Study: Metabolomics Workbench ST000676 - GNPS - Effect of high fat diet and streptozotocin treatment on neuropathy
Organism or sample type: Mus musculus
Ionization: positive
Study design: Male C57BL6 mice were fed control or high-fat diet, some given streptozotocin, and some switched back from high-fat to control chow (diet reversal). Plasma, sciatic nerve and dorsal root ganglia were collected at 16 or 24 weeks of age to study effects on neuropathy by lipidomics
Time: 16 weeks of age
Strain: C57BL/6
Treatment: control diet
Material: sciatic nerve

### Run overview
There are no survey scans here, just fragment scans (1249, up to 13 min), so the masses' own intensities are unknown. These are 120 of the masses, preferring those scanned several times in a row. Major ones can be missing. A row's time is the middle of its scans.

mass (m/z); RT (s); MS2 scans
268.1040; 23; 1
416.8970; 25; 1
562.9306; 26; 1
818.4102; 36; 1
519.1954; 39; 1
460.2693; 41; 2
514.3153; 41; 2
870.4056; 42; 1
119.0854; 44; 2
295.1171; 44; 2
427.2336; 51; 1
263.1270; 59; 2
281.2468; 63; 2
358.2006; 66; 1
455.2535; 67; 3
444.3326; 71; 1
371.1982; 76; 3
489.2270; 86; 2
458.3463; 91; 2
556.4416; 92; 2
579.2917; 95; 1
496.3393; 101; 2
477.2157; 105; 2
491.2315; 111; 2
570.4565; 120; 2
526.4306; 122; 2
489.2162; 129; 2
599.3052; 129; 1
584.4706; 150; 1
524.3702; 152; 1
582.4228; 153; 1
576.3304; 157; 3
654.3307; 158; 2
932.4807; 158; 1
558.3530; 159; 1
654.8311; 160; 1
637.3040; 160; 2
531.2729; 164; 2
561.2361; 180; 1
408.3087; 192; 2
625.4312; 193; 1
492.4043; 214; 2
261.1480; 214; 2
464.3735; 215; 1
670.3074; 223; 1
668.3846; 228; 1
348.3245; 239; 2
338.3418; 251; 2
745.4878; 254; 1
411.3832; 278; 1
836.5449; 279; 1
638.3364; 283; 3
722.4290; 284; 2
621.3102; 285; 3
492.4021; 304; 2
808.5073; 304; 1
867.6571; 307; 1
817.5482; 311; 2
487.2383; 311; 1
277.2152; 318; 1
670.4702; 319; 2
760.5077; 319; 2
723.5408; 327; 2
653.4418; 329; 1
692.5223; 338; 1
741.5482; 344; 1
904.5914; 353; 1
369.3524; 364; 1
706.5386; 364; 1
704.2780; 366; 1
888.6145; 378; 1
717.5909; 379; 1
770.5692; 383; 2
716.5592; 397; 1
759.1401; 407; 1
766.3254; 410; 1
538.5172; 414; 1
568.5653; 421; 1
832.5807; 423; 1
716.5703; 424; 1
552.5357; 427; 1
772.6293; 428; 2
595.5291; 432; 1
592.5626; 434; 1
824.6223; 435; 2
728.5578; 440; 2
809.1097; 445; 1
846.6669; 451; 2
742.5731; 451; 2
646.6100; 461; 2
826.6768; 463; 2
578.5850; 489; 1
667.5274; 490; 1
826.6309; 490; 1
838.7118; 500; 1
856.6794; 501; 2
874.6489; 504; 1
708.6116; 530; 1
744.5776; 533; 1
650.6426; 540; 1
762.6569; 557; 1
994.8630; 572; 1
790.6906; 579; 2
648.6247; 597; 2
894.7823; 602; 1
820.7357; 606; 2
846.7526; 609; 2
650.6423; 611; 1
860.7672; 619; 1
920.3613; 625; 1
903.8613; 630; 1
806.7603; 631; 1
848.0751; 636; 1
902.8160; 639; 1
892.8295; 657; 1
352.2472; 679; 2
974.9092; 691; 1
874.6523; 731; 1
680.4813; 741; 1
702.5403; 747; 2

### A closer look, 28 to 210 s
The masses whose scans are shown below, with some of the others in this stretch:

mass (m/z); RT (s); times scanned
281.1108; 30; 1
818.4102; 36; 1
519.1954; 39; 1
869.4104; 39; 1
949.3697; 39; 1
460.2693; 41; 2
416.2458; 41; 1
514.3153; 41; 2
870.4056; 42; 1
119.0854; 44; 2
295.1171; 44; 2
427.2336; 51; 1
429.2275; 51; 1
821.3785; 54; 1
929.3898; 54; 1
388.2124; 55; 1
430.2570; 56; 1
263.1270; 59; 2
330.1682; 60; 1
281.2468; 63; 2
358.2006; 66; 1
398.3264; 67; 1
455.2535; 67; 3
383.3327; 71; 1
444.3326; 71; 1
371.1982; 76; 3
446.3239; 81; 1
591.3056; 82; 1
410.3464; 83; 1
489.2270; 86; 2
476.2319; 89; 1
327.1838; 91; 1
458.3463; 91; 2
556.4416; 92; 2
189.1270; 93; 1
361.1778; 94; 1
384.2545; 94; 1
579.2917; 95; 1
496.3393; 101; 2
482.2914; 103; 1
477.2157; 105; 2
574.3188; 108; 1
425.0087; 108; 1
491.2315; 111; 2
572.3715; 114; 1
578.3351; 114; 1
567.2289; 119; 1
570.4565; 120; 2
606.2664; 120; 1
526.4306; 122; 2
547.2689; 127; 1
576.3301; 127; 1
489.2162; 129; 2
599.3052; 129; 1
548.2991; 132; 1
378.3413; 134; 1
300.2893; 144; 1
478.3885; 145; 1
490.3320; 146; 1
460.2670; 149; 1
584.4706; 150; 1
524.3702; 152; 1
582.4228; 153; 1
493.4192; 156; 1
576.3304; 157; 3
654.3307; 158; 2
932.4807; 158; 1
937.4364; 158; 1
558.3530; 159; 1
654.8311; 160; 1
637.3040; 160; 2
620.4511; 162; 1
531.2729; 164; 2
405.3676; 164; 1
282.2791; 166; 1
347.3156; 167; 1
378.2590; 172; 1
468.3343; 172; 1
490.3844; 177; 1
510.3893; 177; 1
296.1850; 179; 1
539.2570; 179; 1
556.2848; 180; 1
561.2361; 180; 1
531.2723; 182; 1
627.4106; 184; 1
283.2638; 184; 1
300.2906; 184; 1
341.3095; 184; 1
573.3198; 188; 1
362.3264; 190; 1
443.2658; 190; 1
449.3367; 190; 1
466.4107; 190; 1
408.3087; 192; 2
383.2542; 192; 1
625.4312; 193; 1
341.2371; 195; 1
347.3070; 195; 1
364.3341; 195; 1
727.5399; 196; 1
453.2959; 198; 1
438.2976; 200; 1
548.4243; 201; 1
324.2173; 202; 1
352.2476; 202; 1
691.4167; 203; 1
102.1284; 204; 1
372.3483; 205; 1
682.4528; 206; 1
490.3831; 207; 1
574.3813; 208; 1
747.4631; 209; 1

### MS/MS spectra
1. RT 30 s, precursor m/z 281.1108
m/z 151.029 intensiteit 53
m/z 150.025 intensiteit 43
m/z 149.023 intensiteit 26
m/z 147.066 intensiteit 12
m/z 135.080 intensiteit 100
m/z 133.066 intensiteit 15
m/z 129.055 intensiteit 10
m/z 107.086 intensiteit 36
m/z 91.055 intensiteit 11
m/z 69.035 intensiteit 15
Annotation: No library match. No confident formula. Small ions: 129.055 C6H9O3+, 91.055 C7H7+.

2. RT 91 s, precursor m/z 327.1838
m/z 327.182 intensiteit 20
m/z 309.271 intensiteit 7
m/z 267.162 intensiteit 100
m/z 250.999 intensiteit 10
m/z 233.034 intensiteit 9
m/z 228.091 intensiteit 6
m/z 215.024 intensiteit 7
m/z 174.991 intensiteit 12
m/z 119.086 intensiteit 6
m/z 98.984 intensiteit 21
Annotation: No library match. No confident formula. Neutral losses: C2H4O2 to 267.162. Small ions: 119.086 C9H11+.

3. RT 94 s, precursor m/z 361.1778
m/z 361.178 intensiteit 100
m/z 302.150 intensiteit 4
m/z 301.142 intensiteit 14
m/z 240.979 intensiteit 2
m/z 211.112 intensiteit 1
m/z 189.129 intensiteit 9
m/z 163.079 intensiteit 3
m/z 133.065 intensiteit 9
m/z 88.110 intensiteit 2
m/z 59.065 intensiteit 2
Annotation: Composition C22H26NaO3+; not identified further. This ion alone may not settle the call.

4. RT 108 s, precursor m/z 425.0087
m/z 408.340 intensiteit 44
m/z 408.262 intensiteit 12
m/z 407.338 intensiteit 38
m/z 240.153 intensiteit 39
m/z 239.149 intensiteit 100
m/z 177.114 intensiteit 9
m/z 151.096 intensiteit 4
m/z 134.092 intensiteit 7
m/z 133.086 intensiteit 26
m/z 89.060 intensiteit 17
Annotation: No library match. No confident formula. Small ions: 133.086 C6H13O3+, 89.060 C4H9O2+. Possible markers: 133.086 (polyethylene glycol unit), 89.060 (polyethylene glycol unit).

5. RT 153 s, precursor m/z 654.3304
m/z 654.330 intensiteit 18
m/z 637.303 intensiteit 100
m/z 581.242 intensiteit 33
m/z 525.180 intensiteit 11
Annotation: Tentatively CC(C)(C)c1ccc(OP2(=O)OCC3(CO2)COP(=O)(Oc2ccc(C(C)(C)C)cc2C(C)(C)C)OC3)c(C(C)(C)C)c1 (C33H50O8P2, [M+NH4]+). (p = 0.63).
Chance of each structure for C33H50O8P2 [M+NH4]+:
CC(C)(C)c1ccc(OP2(=O)OCC3(CO2)COP(=O)(Oc2ccc(C(C)(C)C)cc2C(C)(C)C)OC3)c(C(C)(C)C)c1, p=63%
not listed, p=37%
Peaks:
525.180 C25H35O8P2+
581.242 C29H43O8P2+ loss of C4H11N
637.303 C33H51O8P2+ loss of NH3
654.330 C33H54NO8P2+ precursor

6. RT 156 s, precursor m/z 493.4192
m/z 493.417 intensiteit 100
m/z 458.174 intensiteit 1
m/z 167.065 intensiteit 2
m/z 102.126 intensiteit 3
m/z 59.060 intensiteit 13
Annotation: Composition C26H57N2O6+; not identified further. This ion alone may not settle the call. (p = 0.92).
Peaks:
59.060 C2H7N2+
493.417 C26H57N2O6+ precursor

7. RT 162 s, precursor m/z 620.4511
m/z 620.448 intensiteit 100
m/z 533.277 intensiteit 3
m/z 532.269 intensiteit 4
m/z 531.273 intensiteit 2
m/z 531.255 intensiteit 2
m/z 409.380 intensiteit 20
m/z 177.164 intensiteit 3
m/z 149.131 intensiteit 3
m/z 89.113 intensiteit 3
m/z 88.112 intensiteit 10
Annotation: Best ion formula, uncertain: C36H62NO7+. (p = 0.78).
Peaks:
88.112 C5H14N+
177.164 C13H21+
409.380 C30H49+
620.448 C36H62NO7+ precursor

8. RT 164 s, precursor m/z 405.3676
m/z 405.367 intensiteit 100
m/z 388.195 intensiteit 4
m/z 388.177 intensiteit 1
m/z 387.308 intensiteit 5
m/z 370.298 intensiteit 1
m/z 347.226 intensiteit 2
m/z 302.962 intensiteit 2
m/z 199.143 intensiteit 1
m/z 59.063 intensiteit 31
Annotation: Best ion formula, uncertain: C22H49N2O4+. This ion alone may not settle the call.

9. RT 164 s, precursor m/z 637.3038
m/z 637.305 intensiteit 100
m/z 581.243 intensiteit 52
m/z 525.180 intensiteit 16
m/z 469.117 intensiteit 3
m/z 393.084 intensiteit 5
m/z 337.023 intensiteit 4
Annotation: Elutes with scan 5, and together they fit one molecule, C33H50O8P2, as [M+NH4]+ there and [M+H]+ here. That would make the ion C33H51O8P2+.
Peaks:
393.084 C15H23O8P2+
469.117 C21H27O8P2+
525.180 C25H35O8P2+
581.243 C29H43O8P2+ loss of C4H8
637.305 C33H51O8P2+ precursor

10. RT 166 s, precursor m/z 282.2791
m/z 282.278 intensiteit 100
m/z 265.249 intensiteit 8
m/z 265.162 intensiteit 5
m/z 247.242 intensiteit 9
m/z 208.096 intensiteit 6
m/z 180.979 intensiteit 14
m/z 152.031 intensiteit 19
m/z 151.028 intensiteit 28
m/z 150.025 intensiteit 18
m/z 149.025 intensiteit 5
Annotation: Best ion formula, uncertain: C18H36NO+.

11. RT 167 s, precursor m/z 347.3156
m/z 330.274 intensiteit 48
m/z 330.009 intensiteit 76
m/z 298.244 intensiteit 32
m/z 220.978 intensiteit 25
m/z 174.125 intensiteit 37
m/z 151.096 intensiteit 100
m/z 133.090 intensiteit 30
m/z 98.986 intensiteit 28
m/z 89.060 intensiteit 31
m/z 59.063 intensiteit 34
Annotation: Best ion formula, uncertain: C20H43O4+. This scan alone may not settle the call.

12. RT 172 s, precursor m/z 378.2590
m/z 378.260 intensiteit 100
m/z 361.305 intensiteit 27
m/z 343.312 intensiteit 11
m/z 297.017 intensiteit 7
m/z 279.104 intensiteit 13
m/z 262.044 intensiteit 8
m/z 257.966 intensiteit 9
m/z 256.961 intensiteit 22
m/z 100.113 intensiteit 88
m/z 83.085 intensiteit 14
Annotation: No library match. No confident formula. Small ions: 100.113 C6H14N+, 83.085 C6H11+.

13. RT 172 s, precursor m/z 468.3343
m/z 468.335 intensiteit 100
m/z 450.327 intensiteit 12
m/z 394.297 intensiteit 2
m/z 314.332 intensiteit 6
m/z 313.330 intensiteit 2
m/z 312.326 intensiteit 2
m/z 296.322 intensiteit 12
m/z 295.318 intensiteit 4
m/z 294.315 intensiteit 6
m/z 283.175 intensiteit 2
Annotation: Best ion formula, uncertain: C23H49NO6P+. The selected precursor is its M+2 isotope peak.

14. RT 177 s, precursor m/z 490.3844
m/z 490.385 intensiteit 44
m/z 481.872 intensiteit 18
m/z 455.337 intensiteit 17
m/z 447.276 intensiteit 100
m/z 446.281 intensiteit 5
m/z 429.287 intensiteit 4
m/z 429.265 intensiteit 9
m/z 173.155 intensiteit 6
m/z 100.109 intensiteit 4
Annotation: Best ion formula, uncertain: C28H53NNaO4+. This ion alone may not settle the call.

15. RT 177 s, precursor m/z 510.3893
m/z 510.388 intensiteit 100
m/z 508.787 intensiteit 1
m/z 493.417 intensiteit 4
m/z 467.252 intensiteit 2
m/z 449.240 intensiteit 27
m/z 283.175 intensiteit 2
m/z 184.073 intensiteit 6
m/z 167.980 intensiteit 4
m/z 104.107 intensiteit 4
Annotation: Composition C26H57NO6P+; not identified further.

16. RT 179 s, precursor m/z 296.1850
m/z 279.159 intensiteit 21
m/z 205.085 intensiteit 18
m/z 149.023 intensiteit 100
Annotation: Tentatively Dibutyl phthalate, CCCCOC(=O)c1ccccc1C(=O)OCCCC or a related isomer (C16H22O4, [M+NH4]+). (p = 0.53). Likely class: Benzene and substituted derivatives.
Peaks:
149.023 C8H5O3+
279.159 C16H23O4+ loss of NH3

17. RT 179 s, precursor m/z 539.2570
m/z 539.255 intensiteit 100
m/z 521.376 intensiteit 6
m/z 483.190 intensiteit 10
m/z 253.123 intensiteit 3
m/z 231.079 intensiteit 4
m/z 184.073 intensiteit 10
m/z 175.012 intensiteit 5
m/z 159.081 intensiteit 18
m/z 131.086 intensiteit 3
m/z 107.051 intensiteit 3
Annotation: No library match. No confident formula. Small ions: 131.086 C10H11+.

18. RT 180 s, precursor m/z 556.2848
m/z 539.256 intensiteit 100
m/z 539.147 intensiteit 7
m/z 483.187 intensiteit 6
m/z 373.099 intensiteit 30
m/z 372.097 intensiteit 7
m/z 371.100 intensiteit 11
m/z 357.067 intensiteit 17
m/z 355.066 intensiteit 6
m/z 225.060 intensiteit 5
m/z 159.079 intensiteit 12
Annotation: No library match. Candidate ion formulas, none certain: C26H42N3O10+ 0.24. Neutral losses: NH3 to 539.256.

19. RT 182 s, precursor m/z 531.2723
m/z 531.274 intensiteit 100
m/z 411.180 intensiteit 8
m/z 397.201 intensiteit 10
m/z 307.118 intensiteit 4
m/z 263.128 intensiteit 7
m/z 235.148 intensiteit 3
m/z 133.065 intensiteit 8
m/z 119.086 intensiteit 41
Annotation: Best ion formula, uncertain: C33H39O6+. This ion alone may not settle the call. (p = 0.60).
Peaks:
119.086 C9H11+
133.065 C9H9O+
235.148 C18H19+
263.128 C15H19O4+
307.118 C16H19O6+
397.201 C24H29O5+
411.180 C24H27O6+
531.274 C33H39O6+ precursor

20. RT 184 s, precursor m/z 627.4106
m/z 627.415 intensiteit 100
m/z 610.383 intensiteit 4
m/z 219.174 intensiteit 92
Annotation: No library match. Candidate ion formulas, none certain: C35H55N4O6+ 0.31.

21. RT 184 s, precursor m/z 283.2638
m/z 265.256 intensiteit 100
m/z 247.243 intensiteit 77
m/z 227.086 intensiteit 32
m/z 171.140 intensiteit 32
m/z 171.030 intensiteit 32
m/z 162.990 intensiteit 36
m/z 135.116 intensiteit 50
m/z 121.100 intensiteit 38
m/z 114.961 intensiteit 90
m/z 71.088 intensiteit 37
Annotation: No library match. No confident formula. Neutral losses: 2 H2O to 247.243.

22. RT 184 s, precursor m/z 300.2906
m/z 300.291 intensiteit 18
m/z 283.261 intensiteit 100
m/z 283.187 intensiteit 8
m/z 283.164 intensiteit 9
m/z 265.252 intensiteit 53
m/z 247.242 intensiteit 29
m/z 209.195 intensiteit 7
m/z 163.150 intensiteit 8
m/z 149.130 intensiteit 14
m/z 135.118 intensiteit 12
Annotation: Composition C18H38NO2+; not identified further. This scan alone may not settle the call. (p = 0.97).
Peaks:
135.118 C10H15+
247.242 C18H31+ loss of 2 H2O + NH3
265.252 C18H33O+ loss of H2O + NH3
283.261 C18H35O2+ loss of NH3
300.291 C18H38NO2+ precursor

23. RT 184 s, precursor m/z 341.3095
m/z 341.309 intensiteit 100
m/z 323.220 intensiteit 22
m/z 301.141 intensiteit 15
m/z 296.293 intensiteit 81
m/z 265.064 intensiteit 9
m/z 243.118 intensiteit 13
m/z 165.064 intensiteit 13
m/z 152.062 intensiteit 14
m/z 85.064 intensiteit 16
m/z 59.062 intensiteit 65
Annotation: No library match. No confident formula.

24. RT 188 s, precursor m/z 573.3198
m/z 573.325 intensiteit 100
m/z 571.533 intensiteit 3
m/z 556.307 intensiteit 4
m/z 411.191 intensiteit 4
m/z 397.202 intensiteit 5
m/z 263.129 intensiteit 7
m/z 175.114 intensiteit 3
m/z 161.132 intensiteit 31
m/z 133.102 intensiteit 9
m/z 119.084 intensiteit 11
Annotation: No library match. No confident formula. Small ions: 161.132 C12H17+, 133.102 C10H13+.

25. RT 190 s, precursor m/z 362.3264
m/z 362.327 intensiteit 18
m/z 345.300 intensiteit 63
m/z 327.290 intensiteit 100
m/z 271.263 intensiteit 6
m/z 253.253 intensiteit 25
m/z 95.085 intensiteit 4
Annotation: Probably MG 17:0, C20H40O4, as [M+NH4]+. (p = 0.83).
Peaks:
95.085 C7H11+
253.253 C17H33O+
271.263 C17H35O2+ loss of C3H9NO2
327.290 C20H39O3+ loss of H2O + NH3
345.300 C20H41O4+ loss of NH3
362.327 C20H44NO4+ precursor

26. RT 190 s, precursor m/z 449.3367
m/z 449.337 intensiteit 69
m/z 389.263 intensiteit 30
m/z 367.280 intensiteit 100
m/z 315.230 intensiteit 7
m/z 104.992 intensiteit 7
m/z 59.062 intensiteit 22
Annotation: Best ion formula, uncertain: C26H45N2O4+. This ion alone may not settle the call. Much of the strong signal is not assigned to this ion.

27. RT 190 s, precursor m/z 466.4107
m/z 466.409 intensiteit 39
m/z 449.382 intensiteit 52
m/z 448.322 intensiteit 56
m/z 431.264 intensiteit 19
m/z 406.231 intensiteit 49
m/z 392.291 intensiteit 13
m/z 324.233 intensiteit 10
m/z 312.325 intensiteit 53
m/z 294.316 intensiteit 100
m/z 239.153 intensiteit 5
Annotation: Best ion formula, uncertain: C25H56NO6+.

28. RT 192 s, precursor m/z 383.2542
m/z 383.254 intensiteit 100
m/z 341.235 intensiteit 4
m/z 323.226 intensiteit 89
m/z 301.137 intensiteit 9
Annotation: Elutes with scan 25, and the two masses fit one molecule, C20H40O4, as [M+NH4]+ there and [M+K]+ here. So this ion is probably C20H40KO4+.

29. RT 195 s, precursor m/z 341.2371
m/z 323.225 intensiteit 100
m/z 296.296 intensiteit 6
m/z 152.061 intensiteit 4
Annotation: Likely calcium adduct ion: CaC18H37O3+. (p = 0.53)

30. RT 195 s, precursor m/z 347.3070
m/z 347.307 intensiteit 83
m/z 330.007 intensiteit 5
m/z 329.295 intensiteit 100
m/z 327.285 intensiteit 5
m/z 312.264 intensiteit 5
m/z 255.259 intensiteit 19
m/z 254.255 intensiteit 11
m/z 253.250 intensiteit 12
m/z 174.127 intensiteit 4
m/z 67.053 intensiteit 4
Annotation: Tentatively didecylphosphinic acid, CCCCCCCCCCP(=O)(O)CCCCCCCCCC or a related isomer (C20H43O2P, [M+H]+). (p = 0.50).
Chance of each structure for C20H43O2P [M+H]+:
didecylphosphinic acid, CCCCCCCCCCP(=O)(O)CCCCCCCCCC, p=40%
8-dihexylphosphoryloctan-1-ol, CCCCCCP(=O)(CCCCCC)CCCCCCCCO, p=6%
[methyl(octadecyl)phosphoryl]methanol, CCCCCCCCCCCCCCCCCCP(C)(=O)CO, p=6%
not listed, p=48%

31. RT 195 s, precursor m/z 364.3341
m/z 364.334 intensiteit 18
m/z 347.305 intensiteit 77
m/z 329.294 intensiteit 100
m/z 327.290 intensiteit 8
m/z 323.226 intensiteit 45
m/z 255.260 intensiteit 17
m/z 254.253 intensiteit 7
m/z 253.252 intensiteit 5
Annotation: Elutes with scan 30, and the two masses fit one molecule, C20H43O2P, as [M+H]+ there and [M+NH4]+ here. Without that clue: Best ion formula, uncertain: C22H42N3O+. This ion alone may not settle the call. (p = 0.67).
Peaks:
253.252 C17H33O+
329.294 C22H37N2+ loss of H2O + NH3
347.305 C22H39N2O+ loss of NH3
364.334 C22H42N3O+ precursor

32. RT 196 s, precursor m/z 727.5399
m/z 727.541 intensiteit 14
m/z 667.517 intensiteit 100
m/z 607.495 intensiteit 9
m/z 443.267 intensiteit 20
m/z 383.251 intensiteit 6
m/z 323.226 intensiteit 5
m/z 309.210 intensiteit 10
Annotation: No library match. Candidate ion formulas, none certain: C38H81O8P2+ 0.17; C40H76N2O7P+ 0.08. Neutral losses: C2H4O2 to 667.517.

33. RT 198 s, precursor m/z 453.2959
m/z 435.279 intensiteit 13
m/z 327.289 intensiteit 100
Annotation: C22H46O7P+; most likely C22H45O7P as [M+H]+. No structure assigned. (p = 0.82).
Chance of each structure for C22H45O7P [M+H]+:
CCCCCCCCCCCCCCCCC(=O)OCC(O)COP(=O)(OC)OC (in silico), p=15%
not listed, p=85%
Peaks:
327.289 C20H39O3+

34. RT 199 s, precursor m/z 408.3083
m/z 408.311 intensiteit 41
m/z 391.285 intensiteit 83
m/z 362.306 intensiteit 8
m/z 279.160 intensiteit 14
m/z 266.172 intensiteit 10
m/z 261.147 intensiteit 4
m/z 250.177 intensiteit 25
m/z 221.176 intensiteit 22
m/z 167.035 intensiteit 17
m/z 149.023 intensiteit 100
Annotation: C24H42NO4+; most likely C24H38O4 as [M+NH4]+. No structure assigned. (p = 0.87). Likely class: Benzene and substituted derivatives.
Peaks:
149.023 C8H5O3+
167.035 C8H7O4+
221.176 C11H25O4+
279.160 C16H23O4+
362.306 C23H40NO2+ loss of CH2O2
391.285 C24H39O4+ loss of NH3
408.311 C24H42NO4+ precursor

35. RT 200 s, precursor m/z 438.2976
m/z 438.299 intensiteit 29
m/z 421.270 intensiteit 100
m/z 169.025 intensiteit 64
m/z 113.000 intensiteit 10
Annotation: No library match. Candidate ion formulas, none certain: C21H45NO6P+ 0.68; C26H41NNaO3+ 0.09. Under C21H45NO6P+: assigned product ions: 421.270 C21H42O6P+, 169.025 C4H10O5P+, 113.000 CH6O4P+. Neutral losses: NH3 to 421.270.

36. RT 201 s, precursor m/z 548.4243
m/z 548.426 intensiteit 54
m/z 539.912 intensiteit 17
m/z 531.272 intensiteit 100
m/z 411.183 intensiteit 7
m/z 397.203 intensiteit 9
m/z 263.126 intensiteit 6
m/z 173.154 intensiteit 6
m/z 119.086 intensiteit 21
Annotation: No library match. No confident formula. Small ions: 173.154 C10H21O2+, 119.086 C9H11+.

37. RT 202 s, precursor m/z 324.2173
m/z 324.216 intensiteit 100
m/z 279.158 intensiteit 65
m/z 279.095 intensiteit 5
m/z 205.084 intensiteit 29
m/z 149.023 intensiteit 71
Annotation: Composition C18H30NO4+; not identified further. This scan alone may not settle the call. (p = 0.92).
Peaks:
149.023 C8H5O3+
279.158 C16H23O4+ loss of C2H7N
324.216 C18H30NO4+ precursor

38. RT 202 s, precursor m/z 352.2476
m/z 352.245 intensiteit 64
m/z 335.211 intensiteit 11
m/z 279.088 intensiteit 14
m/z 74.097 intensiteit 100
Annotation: Composition C20H34NO4+; not identified further. This scan alone may not settle the call. (p = 0.95).
Peaks:
74.097 C4H12N+
352.245 C20H34NO4+ precursor

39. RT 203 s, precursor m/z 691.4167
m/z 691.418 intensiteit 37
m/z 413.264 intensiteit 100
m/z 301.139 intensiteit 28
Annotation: Best ion formula, uncertain: C40H60NaO8+. (p = 0.87).
Peaks:
301.139 C16H22NaO4+
413.264 C24H38NaO4+
691.418 C40H60NaO8+ precursor

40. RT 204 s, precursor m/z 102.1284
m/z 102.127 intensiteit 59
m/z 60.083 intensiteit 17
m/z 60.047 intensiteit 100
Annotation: Best ion formula, uncertain: C6H16N+.

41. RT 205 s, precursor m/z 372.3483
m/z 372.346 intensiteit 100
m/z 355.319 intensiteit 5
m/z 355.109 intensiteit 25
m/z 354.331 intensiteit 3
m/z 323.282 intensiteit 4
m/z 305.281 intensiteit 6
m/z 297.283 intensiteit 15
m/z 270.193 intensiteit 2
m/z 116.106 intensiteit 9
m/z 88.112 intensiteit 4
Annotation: Best ion formula, uncertain: C22H46NO3+. This spectrum alone may not be enough to confirm it.

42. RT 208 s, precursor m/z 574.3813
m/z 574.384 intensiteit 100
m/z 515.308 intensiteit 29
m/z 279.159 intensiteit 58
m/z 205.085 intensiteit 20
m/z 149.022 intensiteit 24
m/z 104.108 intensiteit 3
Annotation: C28H58NNaO7P+; most likely C28H58NO7P as [M+Na]+. No structure assigned. (p = 0.77). Likely class: Glycerophospholipids.
Peaks:
104.108 C5H14NO+
149.022 C8H5O3+
279.159 C16H23O4+
515.308 C25H49NaO7P+ loss of C3H9N
574.384 C28H58NNaO7P+ precursor

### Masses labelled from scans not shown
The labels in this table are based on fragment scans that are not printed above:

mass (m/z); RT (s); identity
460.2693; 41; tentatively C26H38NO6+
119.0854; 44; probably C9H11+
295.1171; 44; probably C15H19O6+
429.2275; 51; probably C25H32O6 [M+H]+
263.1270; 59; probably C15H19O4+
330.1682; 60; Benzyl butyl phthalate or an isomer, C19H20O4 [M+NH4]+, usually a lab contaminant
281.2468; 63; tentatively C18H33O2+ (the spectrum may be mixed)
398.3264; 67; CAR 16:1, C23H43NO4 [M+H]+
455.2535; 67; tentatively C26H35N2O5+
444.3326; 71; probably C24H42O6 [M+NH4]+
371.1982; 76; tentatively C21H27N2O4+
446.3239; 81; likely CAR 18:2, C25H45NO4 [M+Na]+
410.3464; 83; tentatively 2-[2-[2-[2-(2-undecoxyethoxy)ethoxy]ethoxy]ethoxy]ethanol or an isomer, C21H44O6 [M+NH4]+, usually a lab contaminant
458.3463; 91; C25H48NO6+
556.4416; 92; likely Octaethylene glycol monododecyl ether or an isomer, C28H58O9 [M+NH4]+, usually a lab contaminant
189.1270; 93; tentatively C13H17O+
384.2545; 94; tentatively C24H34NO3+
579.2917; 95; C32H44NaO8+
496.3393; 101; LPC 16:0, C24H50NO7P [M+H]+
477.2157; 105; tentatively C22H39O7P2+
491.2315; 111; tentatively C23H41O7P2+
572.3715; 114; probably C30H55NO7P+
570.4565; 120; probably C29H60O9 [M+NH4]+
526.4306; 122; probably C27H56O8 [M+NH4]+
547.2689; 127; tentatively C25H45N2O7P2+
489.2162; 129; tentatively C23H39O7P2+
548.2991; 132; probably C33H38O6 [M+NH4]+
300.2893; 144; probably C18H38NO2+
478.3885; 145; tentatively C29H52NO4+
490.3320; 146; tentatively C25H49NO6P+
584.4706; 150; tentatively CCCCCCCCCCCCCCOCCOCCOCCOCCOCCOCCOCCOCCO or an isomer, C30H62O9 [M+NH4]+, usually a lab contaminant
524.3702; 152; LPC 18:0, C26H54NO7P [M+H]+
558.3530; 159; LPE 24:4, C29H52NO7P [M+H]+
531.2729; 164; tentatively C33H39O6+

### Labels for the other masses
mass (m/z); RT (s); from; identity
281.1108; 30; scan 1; unknown
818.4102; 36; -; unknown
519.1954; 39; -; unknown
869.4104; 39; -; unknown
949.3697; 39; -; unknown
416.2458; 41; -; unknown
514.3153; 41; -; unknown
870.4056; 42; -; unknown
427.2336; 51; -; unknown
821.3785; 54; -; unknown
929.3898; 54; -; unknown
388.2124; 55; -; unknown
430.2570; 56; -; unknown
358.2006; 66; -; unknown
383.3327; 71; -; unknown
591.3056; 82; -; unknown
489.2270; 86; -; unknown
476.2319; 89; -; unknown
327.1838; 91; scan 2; unknown
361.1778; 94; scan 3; probably C22H26NaO3+
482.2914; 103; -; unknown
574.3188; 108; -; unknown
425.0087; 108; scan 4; unknown
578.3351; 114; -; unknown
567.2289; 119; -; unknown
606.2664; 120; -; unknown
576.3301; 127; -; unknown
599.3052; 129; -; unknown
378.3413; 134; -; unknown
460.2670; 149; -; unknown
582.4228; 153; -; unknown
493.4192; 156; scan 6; probably C26H57N2O6+
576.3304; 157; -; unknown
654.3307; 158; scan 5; tentatively CC(C)(C)c1ccc(OP2(=O)OCC3(CO2)COP(=O)(Oc2ccc(C(C)(C)C)cc2C(C)(C)C)OC3)c(C(C)(C)C)c1, C33H50O8P2 [M+NH4]+, usually a lab contaminant
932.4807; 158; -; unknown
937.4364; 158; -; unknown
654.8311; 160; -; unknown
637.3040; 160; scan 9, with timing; probably [M+H]+ of the molecule that gives 654.3307 (C33H50O8P2), usually a lab contaminant
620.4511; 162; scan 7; tentatively C36H62NO7+
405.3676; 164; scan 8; tentatively C22H49N2O4+
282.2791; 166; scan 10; tentatively C18H36NO+
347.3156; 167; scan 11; tentatively C20H43O4+
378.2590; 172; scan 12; unknown
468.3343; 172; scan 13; perhaps an isotope peak of C23H49NO6P+
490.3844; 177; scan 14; tentatively C28H53NNaO4+
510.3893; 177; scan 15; probably C26H57NO6P+
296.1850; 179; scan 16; tentatively Dibutyl phthalate or an isomer, C16H22O4 [M+NH4]+, usually a lab contaminant
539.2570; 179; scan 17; unknown
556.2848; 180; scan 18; unknown
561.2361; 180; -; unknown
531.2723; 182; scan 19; tentatively C33H39O6+
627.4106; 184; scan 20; unknown
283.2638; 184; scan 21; unknown
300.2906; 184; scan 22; probably C18H38NO2+
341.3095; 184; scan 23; unknown
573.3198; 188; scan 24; unknown
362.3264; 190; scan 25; likely MG 17:0, C20H40O4 [M+NH4]+
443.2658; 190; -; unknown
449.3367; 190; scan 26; tentatively C26H45N2O4+ (the spectrum may be mixed)
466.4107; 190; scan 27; tentatively C25H56NO6+
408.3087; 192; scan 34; probably C24H38O4 [M+NH4]+
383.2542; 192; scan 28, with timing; probably [M+K]+ of the molecule that gives 362.3264 (likely MG 17:0)
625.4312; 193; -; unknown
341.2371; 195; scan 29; probably a calcium adduct ion
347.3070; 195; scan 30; tentatively didecylphosphinic acid or an isomer, C20H43O2P [M+H]+, usually a lab contaminant
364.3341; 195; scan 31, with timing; tentatively C22H42N3O+, though it may just be [M+NH4]+ of the molecule that gives 347.3070 (tentatively didecylphosphinic acid or an isomer), usually a lab contaminant
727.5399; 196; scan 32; unknown
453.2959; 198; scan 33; probably C22H45O7P [M+H]+
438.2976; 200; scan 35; unknown
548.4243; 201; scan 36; unknown
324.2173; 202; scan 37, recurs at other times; probably C18H30NO4+ (perhaps background, or a peak's tail)
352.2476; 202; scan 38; probably C20H34NO4+
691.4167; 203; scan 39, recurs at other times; tentatively C40H60NaO8+ (perhaps background, or a peak's tail)
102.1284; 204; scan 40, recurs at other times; tentatively C6H16N+ (perhaps background, or a peak's tail)
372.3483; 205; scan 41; tentatively C22H46NO3+
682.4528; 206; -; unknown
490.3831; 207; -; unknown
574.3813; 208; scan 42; probably C28H58NO7P [M+Na]+
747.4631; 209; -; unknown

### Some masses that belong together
- At 158 s, 2 masses probably come from one molecule, tentatively CC(C)(C)c1ccc(OP2(=O)OCC3(CO2)COP(=O)(Oc2ccc(C(C)(C)C)cc2C(C)(C)C)OC3)c(C(C)(C)C)c1 (C33H50O8P2), usually a lab contaminant: 654.3307 [M+NH4]+ and 637.3040 [M+H]+.
- At 190 s, 2 masses probably come from one molecule, likely MG 17:0 (C20H40O4): 362.3264 [M+NH4]+ and 383.2542 [M+K]+.